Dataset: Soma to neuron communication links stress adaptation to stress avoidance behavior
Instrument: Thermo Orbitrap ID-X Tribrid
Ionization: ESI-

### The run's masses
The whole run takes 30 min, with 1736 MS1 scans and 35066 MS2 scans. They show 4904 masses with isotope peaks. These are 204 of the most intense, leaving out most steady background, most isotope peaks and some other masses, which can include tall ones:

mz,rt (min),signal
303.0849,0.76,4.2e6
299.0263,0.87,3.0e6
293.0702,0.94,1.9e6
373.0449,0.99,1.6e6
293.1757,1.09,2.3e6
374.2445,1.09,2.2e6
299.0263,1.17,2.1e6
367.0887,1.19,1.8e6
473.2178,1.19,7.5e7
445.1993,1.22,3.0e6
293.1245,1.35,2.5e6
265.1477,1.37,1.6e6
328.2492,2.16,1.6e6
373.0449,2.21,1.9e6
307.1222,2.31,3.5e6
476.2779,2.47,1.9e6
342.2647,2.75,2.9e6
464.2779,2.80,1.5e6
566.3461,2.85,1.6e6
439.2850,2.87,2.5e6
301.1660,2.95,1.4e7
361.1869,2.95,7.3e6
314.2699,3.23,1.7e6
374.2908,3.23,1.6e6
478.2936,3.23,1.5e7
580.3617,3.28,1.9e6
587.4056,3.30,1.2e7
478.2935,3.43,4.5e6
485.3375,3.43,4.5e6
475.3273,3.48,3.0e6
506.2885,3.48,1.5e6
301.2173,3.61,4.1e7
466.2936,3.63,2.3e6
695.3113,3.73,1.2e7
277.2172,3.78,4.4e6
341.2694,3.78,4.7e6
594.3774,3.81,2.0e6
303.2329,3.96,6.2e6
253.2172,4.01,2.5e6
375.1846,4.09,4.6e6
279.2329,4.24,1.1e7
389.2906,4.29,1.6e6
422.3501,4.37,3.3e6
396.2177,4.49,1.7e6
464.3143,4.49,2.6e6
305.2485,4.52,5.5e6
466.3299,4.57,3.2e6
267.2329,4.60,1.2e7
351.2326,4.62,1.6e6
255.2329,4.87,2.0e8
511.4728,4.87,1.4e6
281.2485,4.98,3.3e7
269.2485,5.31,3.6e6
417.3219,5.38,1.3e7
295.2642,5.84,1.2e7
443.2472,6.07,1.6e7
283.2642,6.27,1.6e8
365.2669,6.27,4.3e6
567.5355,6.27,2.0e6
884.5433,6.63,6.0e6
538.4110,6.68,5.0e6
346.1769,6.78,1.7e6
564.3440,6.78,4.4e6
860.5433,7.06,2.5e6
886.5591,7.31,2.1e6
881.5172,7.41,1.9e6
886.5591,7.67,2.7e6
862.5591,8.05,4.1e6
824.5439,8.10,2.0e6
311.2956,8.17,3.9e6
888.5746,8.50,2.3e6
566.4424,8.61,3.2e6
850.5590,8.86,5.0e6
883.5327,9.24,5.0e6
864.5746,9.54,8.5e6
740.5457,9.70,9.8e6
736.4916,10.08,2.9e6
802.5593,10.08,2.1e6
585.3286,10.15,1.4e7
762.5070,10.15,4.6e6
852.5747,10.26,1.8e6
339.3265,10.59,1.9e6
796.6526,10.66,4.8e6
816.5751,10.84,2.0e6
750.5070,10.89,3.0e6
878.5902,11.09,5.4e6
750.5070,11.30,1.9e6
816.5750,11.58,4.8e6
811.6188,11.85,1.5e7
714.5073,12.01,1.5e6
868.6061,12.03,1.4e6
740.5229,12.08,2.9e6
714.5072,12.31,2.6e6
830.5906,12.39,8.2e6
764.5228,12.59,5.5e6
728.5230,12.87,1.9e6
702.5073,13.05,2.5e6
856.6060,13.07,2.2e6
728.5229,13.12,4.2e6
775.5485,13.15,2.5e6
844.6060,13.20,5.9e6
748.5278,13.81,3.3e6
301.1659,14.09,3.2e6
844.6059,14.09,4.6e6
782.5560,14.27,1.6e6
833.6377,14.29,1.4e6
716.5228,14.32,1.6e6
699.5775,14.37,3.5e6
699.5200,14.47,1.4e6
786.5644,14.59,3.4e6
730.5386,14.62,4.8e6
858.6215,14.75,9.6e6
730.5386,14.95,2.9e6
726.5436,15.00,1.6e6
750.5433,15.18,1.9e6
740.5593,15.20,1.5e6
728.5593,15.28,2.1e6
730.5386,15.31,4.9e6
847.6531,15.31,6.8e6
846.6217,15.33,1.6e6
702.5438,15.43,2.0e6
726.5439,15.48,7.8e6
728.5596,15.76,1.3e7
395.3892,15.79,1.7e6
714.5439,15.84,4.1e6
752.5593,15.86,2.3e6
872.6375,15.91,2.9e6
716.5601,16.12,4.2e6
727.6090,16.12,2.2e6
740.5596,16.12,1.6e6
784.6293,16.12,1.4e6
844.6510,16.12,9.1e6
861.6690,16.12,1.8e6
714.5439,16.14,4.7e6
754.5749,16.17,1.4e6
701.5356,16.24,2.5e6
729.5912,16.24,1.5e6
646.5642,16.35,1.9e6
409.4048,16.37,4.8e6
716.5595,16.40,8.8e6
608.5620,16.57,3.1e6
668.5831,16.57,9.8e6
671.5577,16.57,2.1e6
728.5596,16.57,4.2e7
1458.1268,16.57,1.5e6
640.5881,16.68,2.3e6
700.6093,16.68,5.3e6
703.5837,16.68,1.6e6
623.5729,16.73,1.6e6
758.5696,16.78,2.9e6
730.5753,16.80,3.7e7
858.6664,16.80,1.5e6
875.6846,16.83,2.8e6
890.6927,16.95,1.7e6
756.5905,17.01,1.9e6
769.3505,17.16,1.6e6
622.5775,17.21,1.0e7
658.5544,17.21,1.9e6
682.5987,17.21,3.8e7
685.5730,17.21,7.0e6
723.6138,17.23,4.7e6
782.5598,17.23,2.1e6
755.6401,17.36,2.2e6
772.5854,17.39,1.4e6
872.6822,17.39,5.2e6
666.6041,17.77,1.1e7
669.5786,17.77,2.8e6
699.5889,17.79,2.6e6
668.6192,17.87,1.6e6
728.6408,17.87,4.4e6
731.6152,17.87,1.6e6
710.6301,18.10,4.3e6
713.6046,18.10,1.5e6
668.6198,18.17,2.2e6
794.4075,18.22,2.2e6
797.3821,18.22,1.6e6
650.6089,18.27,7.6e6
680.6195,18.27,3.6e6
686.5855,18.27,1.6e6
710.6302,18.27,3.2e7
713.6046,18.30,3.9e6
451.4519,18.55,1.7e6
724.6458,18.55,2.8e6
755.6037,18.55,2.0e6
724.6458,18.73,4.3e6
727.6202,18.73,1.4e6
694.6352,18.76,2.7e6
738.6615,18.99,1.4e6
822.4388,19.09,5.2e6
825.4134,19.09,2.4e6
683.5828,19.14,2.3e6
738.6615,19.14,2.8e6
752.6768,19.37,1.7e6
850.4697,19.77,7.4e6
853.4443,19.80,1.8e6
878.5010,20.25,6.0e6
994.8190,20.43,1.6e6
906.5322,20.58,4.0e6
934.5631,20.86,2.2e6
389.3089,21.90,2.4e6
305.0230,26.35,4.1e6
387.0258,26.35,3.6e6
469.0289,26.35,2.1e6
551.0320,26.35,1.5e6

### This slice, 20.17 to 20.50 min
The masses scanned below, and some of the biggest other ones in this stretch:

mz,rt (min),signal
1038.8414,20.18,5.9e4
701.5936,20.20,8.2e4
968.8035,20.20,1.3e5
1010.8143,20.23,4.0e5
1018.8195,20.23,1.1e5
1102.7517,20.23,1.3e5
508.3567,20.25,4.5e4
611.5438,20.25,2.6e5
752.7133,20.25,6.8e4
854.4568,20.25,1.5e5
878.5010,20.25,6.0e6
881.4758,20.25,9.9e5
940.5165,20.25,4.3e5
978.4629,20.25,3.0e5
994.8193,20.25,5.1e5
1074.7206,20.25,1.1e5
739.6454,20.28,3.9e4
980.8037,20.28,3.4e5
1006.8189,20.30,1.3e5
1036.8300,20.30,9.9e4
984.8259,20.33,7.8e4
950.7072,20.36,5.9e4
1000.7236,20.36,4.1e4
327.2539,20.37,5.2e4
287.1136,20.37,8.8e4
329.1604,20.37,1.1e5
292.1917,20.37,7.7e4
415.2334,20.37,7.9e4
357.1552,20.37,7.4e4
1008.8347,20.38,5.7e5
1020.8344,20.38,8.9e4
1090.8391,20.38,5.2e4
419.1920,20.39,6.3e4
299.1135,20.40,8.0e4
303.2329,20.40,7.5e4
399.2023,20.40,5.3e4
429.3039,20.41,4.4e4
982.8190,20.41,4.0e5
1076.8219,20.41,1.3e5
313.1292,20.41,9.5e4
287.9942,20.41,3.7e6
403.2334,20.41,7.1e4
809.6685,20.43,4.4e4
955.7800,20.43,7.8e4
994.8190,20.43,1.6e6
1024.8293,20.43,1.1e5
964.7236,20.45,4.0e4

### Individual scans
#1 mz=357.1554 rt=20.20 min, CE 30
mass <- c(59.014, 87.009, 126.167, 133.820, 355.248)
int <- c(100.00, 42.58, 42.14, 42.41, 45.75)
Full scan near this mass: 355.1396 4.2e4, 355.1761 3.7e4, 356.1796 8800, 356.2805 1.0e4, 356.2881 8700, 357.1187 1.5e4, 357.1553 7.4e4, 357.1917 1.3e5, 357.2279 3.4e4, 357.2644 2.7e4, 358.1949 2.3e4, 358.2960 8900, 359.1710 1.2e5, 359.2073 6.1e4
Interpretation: Composition C17H25O8-; not identified further. A better scan would help confirm this. The spectrum may be mixed.
Peak assignments:
  87.009 C3H3O3-
  59.014 C2H3O2-

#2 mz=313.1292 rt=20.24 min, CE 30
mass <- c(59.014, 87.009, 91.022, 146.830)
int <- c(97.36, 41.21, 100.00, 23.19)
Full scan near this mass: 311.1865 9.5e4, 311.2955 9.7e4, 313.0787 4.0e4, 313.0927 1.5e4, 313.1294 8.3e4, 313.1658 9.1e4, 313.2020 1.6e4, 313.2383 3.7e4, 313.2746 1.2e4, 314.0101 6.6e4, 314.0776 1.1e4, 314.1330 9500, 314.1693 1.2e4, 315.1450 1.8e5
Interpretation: Tentative composition C15H21O7-. This ion alone may not settle the call. The spectrum may be mixed.
Peak assignments:
  87.009 C3H3O3-
  59.014 C2H3O2-

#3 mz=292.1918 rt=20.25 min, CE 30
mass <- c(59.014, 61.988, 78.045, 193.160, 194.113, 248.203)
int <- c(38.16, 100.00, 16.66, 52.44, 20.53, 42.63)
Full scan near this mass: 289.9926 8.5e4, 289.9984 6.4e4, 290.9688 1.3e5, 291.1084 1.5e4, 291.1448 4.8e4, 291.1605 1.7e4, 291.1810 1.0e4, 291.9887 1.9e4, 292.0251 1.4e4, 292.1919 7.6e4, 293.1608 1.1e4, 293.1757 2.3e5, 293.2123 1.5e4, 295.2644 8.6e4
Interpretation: Tentative composition C17H26NO3-. A better scan would help confirm this.
Peak assignments:
  193.160 C13H21O-
  59.014 C2H3O2-

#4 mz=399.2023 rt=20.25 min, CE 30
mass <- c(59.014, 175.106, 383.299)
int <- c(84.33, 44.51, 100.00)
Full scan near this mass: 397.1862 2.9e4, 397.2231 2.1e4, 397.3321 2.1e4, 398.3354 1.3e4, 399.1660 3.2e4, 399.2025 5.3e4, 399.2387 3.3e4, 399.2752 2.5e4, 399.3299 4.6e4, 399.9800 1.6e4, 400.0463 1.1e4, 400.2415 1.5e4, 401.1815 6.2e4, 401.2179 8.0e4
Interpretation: Tentative composition C20H31O8-. A better scan would help confirm this. Much of the strong signal is not assigned to this ion. The spectrum may be mixed.

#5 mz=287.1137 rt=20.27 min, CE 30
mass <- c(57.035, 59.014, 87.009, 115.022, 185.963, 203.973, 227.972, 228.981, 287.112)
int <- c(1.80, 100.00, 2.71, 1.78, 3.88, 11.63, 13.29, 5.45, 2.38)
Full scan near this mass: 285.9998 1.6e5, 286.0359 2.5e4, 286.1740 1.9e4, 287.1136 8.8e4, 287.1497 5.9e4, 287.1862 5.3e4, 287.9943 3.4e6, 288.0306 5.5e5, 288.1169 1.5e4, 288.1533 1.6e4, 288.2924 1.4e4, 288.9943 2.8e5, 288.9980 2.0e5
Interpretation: Tentative composition C13H19O7-. The spectrum may be mixed.
Peak assignments:
  287.112 C13H19O7- precursor
  59.014 C2H3O2-

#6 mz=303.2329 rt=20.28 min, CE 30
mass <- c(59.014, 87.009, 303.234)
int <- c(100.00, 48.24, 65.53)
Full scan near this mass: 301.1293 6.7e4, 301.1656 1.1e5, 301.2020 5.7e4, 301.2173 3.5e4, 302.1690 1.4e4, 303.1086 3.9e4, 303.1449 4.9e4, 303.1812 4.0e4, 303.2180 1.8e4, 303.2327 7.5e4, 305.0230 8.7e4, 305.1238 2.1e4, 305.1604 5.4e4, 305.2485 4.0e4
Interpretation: Composition C20H31O2-; not identified further. A better scan would help confirm this. The spectrum may be mixed.
Peak assignments:
  303.234 C20H31O2- precursor
  59.014 C2H3O2-

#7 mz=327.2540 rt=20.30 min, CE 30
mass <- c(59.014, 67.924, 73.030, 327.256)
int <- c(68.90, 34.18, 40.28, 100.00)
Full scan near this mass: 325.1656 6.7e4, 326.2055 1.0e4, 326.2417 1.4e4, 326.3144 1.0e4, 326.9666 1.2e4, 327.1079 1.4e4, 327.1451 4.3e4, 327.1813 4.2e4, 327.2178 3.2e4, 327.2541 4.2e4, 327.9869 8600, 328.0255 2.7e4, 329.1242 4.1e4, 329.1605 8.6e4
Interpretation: Composition C19H35O4-; not identified further.
Peak assignments:
  327.256 C19H35O4- precursor
  73.030 C3H5O2-
  59.014 C2H3O2-

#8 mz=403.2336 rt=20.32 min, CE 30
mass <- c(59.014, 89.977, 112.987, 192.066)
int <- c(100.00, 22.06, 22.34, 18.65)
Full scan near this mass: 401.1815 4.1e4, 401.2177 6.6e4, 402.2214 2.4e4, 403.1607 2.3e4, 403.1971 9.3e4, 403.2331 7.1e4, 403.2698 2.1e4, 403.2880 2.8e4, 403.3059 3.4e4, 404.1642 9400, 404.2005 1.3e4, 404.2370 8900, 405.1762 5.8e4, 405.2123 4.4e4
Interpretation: Tentative composition C20H35O8-. The spectrum may be mixed.
Peak assignments:
  112.987 C4HO4-
  59.014 C2H3O2-

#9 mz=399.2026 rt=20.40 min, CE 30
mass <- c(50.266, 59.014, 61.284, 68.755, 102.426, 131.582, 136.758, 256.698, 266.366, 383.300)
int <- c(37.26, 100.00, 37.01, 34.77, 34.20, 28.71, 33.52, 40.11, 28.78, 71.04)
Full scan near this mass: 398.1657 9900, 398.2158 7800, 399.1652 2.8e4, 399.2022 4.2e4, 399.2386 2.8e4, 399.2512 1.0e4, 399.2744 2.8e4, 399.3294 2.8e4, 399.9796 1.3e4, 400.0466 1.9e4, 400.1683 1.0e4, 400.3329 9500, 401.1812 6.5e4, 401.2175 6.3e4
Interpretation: Tentative composition C20H31O8-. Much of the strong signal is not assigned to this ion. The spectrum may be mixed.

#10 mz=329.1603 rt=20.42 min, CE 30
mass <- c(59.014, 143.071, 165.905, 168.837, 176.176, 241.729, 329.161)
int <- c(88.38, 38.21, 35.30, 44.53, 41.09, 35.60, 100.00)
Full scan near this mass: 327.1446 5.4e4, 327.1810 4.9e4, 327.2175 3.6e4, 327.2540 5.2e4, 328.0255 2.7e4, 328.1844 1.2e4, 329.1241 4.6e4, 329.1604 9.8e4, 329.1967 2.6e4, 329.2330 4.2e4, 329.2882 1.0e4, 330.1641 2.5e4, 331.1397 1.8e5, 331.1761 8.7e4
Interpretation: Tentative composition C16H25O7-. A better scan would help confirm this. The spectrum may be mixed.

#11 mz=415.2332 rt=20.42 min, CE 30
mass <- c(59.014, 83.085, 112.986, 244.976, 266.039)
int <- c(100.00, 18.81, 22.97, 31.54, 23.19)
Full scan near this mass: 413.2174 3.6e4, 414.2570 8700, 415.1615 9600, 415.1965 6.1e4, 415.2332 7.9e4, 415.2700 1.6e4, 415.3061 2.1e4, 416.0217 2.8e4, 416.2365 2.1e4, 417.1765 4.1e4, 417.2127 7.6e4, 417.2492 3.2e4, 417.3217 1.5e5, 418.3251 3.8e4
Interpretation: Tentative composition C21H35O8-. The spectrum may be mixed.
Peak assignments:
  59.014 C2H3O2-

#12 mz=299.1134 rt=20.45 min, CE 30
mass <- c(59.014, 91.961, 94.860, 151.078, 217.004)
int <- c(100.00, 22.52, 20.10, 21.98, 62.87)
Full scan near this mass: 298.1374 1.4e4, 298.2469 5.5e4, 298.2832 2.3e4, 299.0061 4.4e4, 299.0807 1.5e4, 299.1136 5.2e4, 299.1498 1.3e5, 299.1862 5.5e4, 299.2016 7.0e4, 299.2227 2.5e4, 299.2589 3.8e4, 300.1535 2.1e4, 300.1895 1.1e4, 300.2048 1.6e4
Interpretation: Tentative composition C14H19O7-. The spectrum may be mixed.

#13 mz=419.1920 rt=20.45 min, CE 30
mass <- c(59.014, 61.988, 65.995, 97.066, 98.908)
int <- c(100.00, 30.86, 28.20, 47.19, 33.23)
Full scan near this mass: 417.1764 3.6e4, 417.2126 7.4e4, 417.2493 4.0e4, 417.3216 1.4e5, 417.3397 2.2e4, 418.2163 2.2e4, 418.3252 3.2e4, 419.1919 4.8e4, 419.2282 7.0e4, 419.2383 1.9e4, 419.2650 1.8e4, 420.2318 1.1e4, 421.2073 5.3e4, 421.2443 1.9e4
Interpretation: Tentative composition C19H31O10-. A better scan would help confirm this. The spectrum may be mixed.
Peak assignments:
  97.066 C6H9O-
  59.014 C2H3O2-

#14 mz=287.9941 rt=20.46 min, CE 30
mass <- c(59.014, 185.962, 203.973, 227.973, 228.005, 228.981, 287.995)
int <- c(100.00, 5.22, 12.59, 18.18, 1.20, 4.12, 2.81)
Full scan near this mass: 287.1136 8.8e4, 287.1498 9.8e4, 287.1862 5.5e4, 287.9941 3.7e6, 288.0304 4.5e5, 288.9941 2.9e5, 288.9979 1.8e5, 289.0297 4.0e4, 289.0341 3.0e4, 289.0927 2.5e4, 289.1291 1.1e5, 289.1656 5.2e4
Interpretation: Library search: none. Tentative formulas, best first: C8H8N3O5P2- 0.66; C6H11NO8PS- 0.14. If right, neutral C8H9N3O5P2, [M-H]-. If C8H8N3O5P2-: fragments: 227.973 C6H4N3O3P2-, 203.973 C4H4N3O3P2-, 59.014 C2H3O2-. Precursor loses C2H4O2 to 227.973.

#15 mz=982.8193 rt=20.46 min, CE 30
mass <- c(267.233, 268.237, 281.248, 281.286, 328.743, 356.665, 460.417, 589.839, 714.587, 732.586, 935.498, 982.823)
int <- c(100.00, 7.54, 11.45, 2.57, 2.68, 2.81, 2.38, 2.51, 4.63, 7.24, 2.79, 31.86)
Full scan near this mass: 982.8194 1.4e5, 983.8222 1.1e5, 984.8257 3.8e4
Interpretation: Tentative composition C58H113NO8P-.
Peak assignments:
  982.823 C58H113NO8P- precursor
  281.248 C18H33O2-
  267.233 C17H31O2-

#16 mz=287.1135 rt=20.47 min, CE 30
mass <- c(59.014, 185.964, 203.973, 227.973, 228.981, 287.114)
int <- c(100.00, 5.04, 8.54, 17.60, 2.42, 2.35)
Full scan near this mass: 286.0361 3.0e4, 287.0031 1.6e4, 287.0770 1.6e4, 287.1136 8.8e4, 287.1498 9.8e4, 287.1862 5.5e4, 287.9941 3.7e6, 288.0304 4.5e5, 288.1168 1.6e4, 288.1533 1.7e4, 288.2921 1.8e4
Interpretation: Tentative composition C13H19O7-. The spectrum may be mixed.
Peak assignments:
  287.114 C13H19O7- precursor
  59.014 C2H3O2-

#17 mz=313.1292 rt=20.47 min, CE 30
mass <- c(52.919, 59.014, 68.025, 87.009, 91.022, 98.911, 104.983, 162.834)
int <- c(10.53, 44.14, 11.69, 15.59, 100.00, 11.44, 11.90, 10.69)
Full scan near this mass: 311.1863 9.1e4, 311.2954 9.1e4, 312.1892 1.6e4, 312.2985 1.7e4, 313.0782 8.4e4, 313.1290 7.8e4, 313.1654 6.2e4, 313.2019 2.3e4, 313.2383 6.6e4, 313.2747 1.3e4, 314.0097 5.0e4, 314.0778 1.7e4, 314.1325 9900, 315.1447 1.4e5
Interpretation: Tentative composition C15H21O7-. This ion alone may not settle the call. Much of the strong signal is not assigned to this ion. The spectrum may be mixed.

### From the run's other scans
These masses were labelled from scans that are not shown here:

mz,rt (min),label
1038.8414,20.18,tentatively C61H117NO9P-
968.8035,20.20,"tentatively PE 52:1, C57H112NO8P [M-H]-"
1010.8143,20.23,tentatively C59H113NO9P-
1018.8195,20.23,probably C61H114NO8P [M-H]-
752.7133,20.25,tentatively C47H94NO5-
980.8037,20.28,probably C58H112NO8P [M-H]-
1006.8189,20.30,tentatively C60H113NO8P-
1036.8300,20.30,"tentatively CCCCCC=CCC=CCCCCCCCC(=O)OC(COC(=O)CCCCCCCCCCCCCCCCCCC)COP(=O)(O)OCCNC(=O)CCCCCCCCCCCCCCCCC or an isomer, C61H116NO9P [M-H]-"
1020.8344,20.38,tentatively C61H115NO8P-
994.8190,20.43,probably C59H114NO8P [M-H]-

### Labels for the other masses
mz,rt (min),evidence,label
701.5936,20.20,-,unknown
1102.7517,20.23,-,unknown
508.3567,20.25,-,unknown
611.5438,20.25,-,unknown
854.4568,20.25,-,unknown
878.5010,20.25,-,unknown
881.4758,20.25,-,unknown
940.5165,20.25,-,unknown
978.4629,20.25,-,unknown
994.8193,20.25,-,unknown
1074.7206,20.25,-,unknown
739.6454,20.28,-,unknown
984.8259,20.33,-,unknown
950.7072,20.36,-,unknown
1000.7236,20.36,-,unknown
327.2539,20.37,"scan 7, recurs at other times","C19H35O4- (perhaps background, or a peak's tail)"
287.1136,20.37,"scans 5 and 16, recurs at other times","tentatively C13H19O7- (the spectrum may be mixed) (perhaps background, or a peak's tail)"
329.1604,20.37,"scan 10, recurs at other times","tentatively C16H25O7- (the spectrum may be mixed) (perhaps background, or a peak's tail)"
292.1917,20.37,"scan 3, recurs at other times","tentatively C17H26NO3- (perhaps background, or a peak's tail)"
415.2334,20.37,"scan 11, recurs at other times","tentatively C21H35O8- (the spectrum may be mixed) (perhaps background, or a peak's tail)"
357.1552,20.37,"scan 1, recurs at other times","probably C17H25O8- (the spectrum may be mixed) (perhaps background, or a peak's tail)"
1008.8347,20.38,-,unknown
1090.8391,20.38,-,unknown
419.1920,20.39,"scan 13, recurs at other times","tentatively C19H31O10- (the spectrum may be mixed) (perhaps background, or a peak's tail)"
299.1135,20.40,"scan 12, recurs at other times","tentatively C14H19O7- (the spectrum may be mixed) (perhaps background, or a peak's tail)"
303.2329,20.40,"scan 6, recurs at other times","probably C20H31O2- (the spectrum may be mixed) (perhaps background, or a peak's tail)"
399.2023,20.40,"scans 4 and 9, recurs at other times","tentatively C20H31O8- (the spectrum may be mixed) (perhaps background, or a peak's tail)"
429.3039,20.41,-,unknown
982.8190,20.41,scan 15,tentatively C58H113NO8P-
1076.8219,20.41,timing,probably [M-H+CH3COONa]- of the molecule that gives 994.8190 (C59H114NO8P)
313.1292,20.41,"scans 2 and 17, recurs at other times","tentatively C15H21O7- (the spectrum may be mixed) (perhaps background, or a peak's tail)"
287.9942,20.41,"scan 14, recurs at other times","unknown (perhaps background, or a peak's tail)"
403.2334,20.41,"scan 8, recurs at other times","tentatively C20H35O8- (the spectrum may be mixed) (perhaps background, or a peak's tail)"
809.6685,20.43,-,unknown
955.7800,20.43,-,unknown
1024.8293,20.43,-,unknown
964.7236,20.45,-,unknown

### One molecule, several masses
- At 20.43 min, 2 masses probably come from one molecule, C59H114NO8P: 994.8190 [M-H]- and 1076.8219 [M-H+CH3COONa]-.